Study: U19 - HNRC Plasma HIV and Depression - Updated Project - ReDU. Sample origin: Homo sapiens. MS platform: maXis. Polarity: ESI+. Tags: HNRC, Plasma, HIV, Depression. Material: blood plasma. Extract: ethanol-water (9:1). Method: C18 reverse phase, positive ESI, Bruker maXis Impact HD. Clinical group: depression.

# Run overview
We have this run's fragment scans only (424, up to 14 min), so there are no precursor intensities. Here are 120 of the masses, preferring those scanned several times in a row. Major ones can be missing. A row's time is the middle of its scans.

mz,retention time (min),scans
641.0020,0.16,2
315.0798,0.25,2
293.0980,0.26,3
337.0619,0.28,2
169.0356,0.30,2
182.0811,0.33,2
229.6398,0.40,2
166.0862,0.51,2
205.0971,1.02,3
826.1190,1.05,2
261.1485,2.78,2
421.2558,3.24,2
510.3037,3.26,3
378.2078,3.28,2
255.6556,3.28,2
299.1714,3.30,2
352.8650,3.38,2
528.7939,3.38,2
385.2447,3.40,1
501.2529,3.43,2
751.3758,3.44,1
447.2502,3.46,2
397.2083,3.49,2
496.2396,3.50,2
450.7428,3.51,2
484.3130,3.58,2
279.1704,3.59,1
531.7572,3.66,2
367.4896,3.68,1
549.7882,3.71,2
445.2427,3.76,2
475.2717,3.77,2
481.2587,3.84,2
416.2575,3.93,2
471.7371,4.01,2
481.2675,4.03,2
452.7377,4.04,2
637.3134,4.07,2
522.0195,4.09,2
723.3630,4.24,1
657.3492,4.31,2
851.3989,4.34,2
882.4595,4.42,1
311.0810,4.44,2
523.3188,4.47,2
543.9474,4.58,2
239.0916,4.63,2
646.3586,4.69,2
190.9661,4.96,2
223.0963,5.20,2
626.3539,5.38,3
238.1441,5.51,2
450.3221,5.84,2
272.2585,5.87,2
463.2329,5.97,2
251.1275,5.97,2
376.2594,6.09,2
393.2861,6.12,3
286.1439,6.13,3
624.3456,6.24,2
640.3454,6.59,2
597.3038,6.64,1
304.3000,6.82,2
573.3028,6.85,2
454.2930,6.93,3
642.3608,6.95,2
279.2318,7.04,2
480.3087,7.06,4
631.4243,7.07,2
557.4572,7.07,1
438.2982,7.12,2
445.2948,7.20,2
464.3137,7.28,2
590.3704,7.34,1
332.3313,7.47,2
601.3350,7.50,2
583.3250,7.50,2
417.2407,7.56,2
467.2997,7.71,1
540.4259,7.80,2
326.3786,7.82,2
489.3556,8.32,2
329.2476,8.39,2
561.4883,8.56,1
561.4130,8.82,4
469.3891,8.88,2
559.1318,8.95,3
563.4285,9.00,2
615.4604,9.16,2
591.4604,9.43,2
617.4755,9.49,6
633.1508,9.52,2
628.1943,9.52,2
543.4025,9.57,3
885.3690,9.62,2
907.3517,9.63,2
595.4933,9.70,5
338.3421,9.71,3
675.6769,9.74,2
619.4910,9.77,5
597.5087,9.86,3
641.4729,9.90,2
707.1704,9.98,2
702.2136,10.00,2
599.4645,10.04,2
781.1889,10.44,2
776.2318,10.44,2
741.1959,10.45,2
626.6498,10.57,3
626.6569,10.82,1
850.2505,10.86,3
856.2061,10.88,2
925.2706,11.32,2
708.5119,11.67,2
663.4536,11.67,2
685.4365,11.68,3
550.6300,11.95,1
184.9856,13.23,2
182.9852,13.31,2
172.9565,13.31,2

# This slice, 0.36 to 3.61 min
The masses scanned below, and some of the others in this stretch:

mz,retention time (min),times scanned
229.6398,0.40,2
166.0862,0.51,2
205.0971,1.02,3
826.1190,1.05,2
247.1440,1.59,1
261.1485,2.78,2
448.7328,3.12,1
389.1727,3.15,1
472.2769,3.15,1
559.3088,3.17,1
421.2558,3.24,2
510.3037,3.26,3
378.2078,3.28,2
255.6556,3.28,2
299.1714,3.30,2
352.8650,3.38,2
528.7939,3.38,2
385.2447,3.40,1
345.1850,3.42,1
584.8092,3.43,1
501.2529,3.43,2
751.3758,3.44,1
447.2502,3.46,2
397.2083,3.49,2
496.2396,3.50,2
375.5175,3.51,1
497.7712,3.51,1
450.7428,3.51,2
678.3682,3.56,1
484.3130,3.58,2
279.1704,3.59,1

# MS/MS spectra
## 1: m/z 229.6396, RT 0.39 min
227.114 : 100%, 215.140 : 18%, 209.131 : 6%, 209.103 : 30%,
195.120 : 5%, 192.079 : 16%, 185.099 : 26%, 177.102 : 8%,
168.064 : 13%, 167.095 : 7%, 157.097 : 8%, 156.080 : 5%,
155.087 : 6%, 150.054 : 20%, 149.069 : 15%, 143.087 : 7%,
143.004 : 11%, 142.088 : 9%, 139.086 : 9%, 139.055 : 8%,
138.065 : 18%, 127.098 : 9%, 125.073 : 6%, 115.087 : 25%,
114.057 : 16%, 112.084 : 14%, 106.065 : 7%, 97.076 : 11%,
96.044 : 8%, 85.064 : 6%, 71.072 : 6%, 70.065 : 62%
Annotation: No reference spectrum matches. No formula scored well.

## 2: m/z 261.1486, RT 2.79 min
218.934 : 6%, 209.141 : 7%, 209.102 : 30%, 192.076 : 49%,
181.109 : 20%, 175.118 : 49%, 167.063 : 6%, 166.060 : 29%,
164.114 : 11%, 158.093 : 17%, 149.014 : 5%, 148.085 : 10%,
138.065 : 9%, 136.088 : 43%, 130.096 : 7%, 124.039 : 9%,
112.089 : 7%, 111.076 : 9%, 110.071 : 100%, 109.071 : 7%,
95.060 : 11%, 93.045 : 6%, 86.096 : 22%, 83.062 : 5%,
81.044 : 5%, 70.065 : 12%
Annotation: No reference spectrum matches. No formula scored well. Low-mass fragments fit 110.071 C5H8N3+, 95.060 C5H7N2+, 86.096 C5H12N+, 70.065 C4H8N+.

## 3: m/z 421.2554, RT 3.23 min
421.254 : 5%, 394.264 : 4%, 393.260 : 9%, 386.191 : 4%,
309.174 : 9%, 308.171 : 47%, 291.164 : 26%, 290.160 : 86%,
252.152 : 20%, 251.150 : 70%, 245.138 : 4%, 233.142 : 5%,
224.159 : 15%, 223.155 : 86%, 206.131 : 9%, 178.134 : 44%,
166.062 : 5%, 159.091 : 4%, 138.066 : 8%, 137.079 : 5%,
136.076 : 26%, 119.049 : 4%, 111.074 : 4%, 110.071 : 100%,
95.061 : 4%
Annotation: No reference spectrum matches. No formula scored well. Low-mass fragments fit 138.066 C6H8N3O+, 136.076 C8H10NO+, 110.071 C5H8N3+.

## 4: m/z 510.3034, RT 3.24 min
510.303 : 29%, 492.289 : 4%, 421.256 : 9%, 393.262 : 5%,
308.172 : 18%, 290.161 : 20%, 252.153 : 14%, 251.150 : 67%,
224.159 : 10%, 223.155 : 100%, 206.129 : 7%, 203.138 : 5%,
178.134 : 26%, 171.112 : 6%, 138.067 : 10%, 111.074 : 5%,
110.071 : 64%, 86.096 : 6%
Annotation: Tentatively CC(C)CC(NC(=O)CNC(=O)C(CC(C)C)NC(=O)C(N)Cc1cnc[nH]1)C(=O)NC(C)C(=O)O or a related isomer (C23H39N7O6, [M+H]+). Confidence 0.52. Likely class: Polypeptides.
Assigned peaks:
510.303 precursor
421.256 C20H33N6O4+ (C3H7NO2 lost)
308.172 C14H22N5O3+
251.150 C12H19N4O2+
223.155 C11H19N4O+
206.129 C11H16N3O+
178.134 C10H16N3+
171.112 C8H15N2O2+
110.071 C5H8N3+
86.096 C5H12N+
Candidates for C23H39N7O6 [M+H]+, with the chance of each:
CC(C)CC(NC(=O)CNC(=O)C(CC(C)C)NC(=O)C(N)Cc1cnc[nH]1)C(=O)NC(C)C(=O)O: 32%
CCC(C)C(NC(=O)C(N)Cc1cnc[nH]1)C(=O)NCC(=O)NC(CC(C)C)C(=O)NC(C)C(=O)O (in silico): 3%
other: 65%

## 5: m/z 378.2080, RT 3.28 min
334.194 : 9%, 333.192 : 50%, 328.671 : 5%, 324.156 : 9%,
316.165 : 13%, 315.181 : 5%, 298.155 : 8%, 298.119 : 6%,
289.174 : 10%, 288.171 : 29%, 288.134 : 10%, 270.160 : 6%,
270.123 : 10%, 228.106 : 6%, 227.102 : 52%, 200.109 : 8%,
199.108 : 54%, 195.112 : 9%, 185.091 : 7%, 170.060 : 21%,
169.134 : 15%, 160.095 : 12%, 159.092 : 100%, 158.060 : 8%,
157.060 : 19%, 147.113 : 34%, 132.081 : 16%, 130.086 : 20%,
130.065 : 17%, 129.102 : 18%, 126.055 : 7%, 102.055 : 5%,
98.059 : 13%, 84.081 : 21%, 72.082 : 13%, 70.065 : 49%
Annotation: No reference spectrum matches. No formula scored well. Low-mass fragments fit 159.092 C10H11N2+, 157.060 C6H9N2O3+, 147.113 C6H15N2O2+, 132.081 C9H10N+, 130.086 C6H12NO2+, 130.065 C9H8N+, 129.102 C6H13N2O+, 126.055 C6H8NO2+, 84.081 C5H10N+, 70.065 C4H8N+.

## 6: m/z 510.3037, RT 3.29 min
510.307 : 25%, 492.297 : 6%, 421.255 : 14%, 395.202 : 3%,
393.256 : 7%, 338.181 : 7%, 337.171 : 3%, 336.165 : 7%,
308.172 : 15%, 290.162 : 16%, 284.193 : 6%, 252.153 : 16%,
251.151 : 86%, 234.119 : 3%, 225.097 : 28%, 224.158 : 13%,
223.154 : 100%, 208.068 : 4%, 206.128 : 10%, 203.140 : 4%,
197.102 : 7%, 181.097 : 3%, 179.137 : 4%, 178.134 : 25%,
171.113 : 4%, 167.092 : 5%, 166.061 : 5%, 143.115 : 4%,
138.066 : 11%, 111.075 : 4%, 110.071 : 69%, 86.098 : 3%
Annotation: Tentatively CC(C)CC(NC(=O)CNC(=O)C(CC(C)C)NC(=O)C(N)Cc1cnc[nH]1)C(=O)NC(C)C(=O)O or a related isomer (C23H39N7O6, [M+H]+). Confidence 0.52. Likely class: Polypeptides.
Assigned peaks:
510.307 precursor
421.255 C20H33N6O4+ (C3H7NO2 lost)
338.181 C15H24N5O4+ (C8H16N2O2 lost)
336.165 C15H22N5O4+ (C8H18N2O2 lost)
308.172 C14H22N5O3+
284.193 C9H26N5O5+
251.151 C12H19N4O2+
206.128 C11H16N3O+
197.102 C7H17O6+
178.134 C10H16N3+
167.092 C6H15O5+
166.061 C7H8N3O2+
138.066 C6H8N3O+
110.071 C5H8N3+
Candidates for C23H39N7O6 [M+H]+, with the chance of each:
CC(C)CC(NC(=O)CNC(=O)C(CC(C)C)NC(=O)C(N)Cc1cnc[nH]1)C(=O)NC(C)C(=O)O: 32%
CCC(C)C(NC(=O)C(N)Cc1cnc[nH]1)C(=O)NCC(=O)NC(CC(C)C)C(=O)NC(C)C(=O)O (in silico): 3%
other: 65%

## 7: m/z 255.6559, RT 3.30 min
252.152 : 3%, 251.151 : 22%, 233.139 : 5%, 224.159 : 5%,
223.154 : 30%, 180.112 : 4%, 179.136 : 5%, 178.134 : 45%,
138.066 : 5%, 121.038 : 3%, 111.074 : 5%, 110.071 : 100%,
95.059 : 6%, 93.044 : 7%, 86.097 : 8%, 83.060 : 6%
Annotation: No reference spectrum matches. No formula scored well.

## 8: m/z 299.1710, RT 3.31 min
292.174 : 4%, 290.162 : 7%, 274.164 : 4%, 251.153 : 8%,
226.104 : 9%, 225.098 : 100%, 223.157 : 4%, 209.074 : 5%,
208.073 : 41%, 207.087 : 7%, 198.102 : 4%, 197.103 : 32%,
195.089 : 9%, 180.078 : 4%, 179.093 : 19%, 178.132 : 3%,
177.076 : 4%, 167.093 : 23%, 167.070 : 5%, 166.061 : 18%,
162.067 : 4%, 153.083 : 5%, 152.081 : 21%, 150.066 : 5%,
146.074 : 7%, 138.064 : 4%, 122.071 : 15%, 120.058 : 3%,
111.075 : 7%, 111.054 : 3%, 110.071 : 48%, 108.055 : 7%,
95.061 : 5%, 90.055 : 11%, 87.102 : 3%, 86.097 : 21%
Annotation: Tentative composition C13H23N4O4+. Confidence 0.75.
Assigned peaks:
225.098 C9H13N4O3+ (C4H10O lost)
208.073 C11H12O4+•
198.102 C12H12N3+
197.103 C8H13N4O2+ (C5H10O2 lost)
179.093 C8H11N4O+ (C5H12O3 lost)
167.093 C7H11N4O+ (C6H12O3 lost)
167.070 C9H11O3+ (C4H12N4O lost)
166.061 C7H8N3O2+ (C6H15NO2 lost)
152.081 C7H10N3O+ (C6H13NO3 lost)
150.066 C7H8N3O+ (C6H15NO3 lost)
122.071 C6H8N3+ (C7H15NO4 lost)
110.071 C5H8N3+ (C8H15NO4 lost)
108.055 C5H6N3+ (C8H17NO4 lost)
95.061 C5H7N2+
90.055 C3H8NO2+
86.097 C5H12N+

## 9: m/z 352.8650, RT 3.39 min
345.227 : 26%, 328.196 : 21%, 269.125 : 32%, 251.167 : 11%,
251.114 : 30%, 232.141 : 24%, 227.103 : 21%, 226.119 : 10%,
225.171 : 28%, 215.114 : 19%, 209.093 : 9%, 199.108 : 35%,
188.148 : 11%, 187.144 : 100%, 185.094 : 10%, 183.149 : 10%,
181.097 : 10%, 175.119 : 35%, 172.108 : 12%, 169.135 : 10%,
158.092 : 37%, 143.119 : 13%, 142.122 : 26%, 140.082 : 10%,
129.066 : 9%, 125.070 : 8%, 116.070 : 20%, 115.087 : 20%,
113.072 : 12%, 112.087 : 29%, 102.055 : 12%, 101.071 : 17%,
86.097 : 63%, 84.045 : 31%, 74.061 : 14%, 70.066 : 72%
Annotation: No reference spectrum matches. No formula scored well. Low-mass fragments fit 140.082 C6H10N3O+, 129.066 C5H9N2O2+, 116.070 C5H10NO2+, 115.087 C5H11N2O+, 112.087 C5H10N3+, 102.055 C4H8NO2+, 101.071 C4H9N2O+, 86.097 C5H12N+, 84.045 C4H6NO+, 70.066 C4H8N+.

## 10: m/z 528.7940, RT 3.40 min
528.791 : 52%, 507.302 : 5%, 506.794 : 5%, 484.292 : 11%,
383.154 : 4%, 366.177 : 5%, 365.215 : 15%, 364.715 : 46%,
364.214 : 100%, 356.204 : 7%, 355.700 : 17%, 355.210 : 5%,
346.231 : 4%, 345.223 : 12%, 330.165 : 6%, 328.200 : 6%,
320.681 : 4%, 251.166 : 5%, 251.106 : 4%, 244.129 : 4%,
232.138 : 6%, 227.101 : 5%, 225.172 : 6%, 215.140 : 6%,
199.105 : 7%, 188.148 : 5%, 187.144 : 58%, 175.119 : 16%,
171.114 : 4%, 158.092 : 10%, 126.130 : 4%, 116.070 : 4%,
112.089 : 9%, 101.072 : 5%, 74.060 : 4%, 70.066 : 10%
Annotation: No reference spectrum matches. No formula scored well. Low-mass fragments fit 158.092 C6H12N3O2+, 70.066 C4H8N+.

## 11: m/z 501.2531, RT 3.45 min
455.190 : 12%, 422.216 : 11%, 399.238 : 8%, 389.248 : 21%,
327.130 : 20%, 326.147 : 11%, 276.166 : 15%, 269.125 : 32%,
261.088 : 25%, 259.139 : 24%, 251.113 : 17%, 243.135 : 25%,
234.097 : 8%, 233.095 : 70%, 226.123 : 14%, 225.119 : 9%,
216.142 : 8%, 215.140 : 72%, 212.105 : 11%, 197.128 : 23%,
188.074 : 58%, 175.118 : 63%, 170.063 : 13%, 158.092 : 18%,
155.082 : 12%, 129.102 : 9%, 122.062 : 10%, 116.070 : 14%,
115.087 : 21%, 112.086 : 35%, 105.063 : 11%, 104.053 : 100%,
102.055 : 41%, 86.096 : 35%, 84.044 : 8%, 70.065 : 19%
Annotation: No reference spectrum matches. No formula scored well. Low-mass fragments fit 158.092 C6H12N3O2+, 115.087 C5H11N2O+, 112.086 C5H10N3+, 102.055 C4H8NO2+, 86.096 C5H12N+, 84.044 C4H6NO+, 70.065 C4H8N+.

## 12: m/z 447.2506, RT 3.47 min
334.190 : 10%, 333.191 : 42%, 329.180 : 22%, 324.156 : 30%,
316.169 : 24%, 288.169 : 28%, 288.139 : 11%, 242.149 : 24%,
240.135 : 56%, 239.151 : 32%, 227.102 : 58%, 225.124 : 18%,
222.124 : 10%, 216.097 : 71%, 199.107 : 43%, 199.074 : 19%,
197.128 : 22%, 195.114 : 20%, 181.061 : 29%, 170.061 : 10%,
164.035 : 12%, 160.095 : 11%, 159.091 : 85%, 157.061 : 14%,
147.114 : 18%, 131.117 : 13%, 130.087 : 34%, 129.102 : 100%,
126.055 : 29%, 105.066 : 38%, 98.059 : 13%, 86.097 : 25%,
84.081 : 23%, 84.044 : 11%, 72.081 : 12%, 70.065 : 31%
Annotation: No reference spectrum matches. No formula scored well. Low-mass fragments fit 157.061 C6H9N2O3+, 130.087 C6H12NO2+, 129.102 C6H13N2O+, 126.055 C6H8NO2+, 105.066 C3H9N2O2+, 86.097 C5H12N+, 84.081 C5H10N+, 84.044 C4H6NO+, 72.081 C4H10N+, 70.065 C4H8N+.

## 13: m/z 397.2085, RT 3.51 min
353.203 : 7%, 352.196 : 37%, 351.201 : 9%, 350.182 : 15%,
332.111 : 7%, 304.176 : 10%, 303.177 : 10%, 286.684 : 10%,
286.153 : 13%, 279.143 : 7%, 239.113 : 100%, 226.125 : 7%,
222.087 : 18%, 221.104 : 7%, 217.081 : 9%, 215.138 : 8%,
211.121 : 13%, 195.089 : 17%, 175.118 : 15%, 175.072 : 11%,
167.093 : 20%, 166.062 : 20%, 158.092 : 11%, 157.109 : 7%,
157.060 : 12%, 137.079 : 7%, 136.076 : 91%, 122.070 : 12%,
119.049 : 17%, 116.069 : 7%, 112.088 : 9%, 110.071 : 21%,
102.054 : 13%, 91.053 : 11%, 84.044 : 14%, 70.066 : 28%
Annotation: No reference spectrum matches. No formula scored well. Low-mass fragments fit 167.093 C7H11N4O+, 158.092 C6H12N3O2+, 157.109 C6H13N4O+, 136.076 C8H10NO+, 110.071 C5H8N3+, 84.044 C4H6NO+.

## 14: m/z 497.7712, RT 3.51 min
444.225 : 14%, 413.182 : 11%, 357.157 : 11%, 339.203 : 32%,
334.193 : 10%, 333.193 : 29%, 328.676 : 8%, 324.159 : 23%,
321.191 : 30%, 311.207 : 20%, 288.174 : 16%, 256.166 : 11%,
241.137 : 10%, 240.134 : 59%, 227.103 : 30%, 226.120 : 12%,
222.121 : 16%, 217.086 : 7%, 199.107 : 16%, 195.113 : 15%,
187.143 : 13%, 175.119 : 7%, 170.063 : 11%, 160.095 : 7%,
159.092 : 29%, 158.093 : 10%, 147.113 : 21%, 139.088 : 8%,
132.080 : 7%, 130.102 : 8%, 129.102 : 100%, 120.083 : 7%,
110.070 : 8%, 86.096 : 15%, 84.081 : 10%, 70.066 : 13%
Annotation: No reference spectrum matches. No formula scored well. Low-mass fragments fit 159.092 C10H11N2+, 158.093 C6H12N3O2+, 147.113 C6H15N2O2+, 132.080 C9H10N+, 86.096 C5H12N+, 84.081 C5H10N+, 70.066 C4H8N+.

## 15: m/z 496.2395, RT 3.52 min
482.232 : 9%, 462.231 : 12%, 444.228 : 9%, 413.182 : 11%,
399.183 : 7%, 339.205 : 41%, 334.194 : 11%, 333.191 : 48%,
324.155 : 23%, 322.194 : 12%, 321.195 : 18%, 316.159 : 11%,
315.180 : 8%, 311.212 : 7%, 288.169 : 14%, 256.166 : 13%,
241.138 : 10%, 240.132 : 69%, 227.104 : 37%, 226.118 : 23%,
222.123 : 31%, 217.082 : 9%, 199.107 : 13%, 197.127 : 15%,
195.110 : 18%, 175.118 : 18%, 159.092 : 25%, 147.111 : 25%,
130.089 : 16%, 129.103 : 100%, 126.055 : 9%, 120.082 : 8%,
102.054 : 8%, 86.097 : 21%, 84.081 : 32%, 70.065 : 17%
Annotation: Tentative composition C22H34N5O8+. The call may need more than this one scan. Confidence 0.67.
Assigned peaks:
413.182 C21H25N4O5+
324.155 C15H22N3O5+ (C7H12N2O3 lost)
315.180 C16H27O6+ (C6H7N5O2 lost)
311.212 C20H27N2O+ (C2H7N3O7 lost)
256.166 C12H22N3O3+
226.118 C10H16N3O3+
217.082 C8H13N2O5+
199.107 C7H13N5O2+•
197.127 C8H15N5O+•
175.118 C6H15N4O2+
159.092 C10H11N2+
129.103 C6H13N2O+
126.055 C6H8NO2+
120.082 C8H10N+
86.097 C5H12N+
84.081 C5H10N+
70.065 C4H8N+
Candidates for C22H33N5O8 [M+H]+, with the chance of each:
NCC(=O)N1CCCC1C(=O)N1CCCC1C(=O)NC(CCC(=O)O)C(=O)N1CCCC1C(=O)O (in silico): 13%
other: 87%

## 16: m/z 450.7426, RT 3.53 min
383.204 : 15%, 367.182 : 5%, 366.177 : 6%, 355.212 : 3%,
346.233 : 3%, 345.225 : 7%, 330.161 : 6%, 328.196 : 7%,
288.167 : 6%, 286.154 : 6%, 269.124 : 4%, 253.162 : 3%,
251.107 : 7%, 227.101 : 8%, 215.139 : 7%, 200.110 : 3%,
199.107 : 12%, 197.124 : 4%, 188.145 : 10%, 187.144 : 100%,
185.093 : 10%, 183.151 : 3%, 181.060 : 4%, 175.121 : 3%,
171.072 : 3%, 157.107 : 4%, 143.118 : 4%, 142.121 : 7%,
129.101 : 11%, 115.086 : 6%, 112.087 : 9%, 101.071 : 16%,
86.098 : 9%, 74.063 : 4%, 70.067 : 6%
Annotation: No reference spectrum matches. No formula scored well. Low-mass fragments fit 115.086 C5H11N2O+, 101.071 C4H9N2O+.

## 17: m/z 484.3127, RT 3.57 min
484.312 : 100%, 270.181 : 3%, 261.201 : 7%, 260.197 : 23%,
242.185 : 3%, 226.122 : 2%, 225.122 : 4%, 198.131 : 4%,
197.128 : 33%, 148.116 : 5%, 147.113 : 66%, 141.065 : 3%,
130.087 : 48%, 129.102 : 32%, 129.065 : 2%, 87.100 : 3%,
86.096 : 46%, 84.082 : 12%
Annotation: C23H42N5O6+; most likely C23H41N5O6 as [M+H]+. No structure assigned. Confidence 0.95. Likely class: Polypeptides.
Assigned peaks:
484.312 precursor
270.181 C13H24N3O3+
260.197 C12H26N3O3+
197.128 C10H17N2O2+
147.113 C6H15N2O2+
130.087 C6H12NO2+
129.102 C6H13N2O+
86.096 C5H12N+
84.082 C5H10N+
Candidates for C23H41N5O6 [M+H]+, with the chance of each:
CCC(C)C(NC(=O)C1CCC(=O)N1)C(=O)NC(CC(C)C)C(=O)NC(CCCCN)C(=O)O (in silico): 5%
CC(C)CC(NC(=O)C(CC(C)C)NC(=O)C1CCC(=O)N1)C(=O)NC(CCCCN)C(=O)O (in silico): 5%
other: 90%

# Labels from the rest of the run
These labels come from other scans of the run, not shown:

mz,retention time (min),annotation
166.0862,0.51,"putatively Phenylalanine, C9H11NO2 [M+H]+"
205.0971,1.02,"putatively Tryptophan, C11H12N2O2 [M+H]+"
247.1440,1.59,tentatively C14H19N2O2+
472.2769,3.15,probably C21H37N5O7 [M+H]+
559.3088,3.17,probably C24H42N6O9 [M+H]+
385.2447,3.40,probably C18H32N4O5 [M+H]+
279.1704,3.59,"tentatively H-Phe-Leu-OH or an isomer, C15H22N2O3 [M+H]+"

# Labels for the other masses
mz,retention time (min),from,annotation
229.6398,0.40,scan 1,unassigned
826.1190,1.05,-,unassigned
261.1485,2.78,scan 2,unassigned
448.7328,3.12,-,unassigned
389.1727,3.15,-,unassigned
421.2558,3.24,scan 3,unassigned
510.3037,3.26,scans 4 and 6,"tentatively CC(C)CC(NC(=O)CNC(=O)C(CC(C)C)NC(=O)C(N)Cc1cnc[nH]1)C(=O)NC(C)C(=O)O or an isomer, C23H39N7O6 [M+H]+"
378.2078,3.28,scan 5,unassigned
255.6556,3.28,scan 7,unassigned
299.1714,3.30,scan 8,tentatively C13H23N4O4+
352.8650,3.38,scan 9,unassigned
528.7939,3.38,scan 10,unassigned
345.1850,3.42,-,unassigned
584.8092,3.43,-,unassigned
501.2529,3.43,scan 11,unassigned
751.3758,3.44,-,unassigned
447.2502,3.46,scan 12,unassigned
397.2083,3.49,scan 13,unassigned
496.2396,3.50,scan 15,tentatively C22H34N5O8+
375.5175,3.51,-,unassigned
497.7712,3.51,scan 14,unassigned
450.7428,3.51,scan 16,unassigned
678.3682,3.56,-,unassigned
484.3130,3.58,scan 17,probably C23H41N5O6 [M+H]+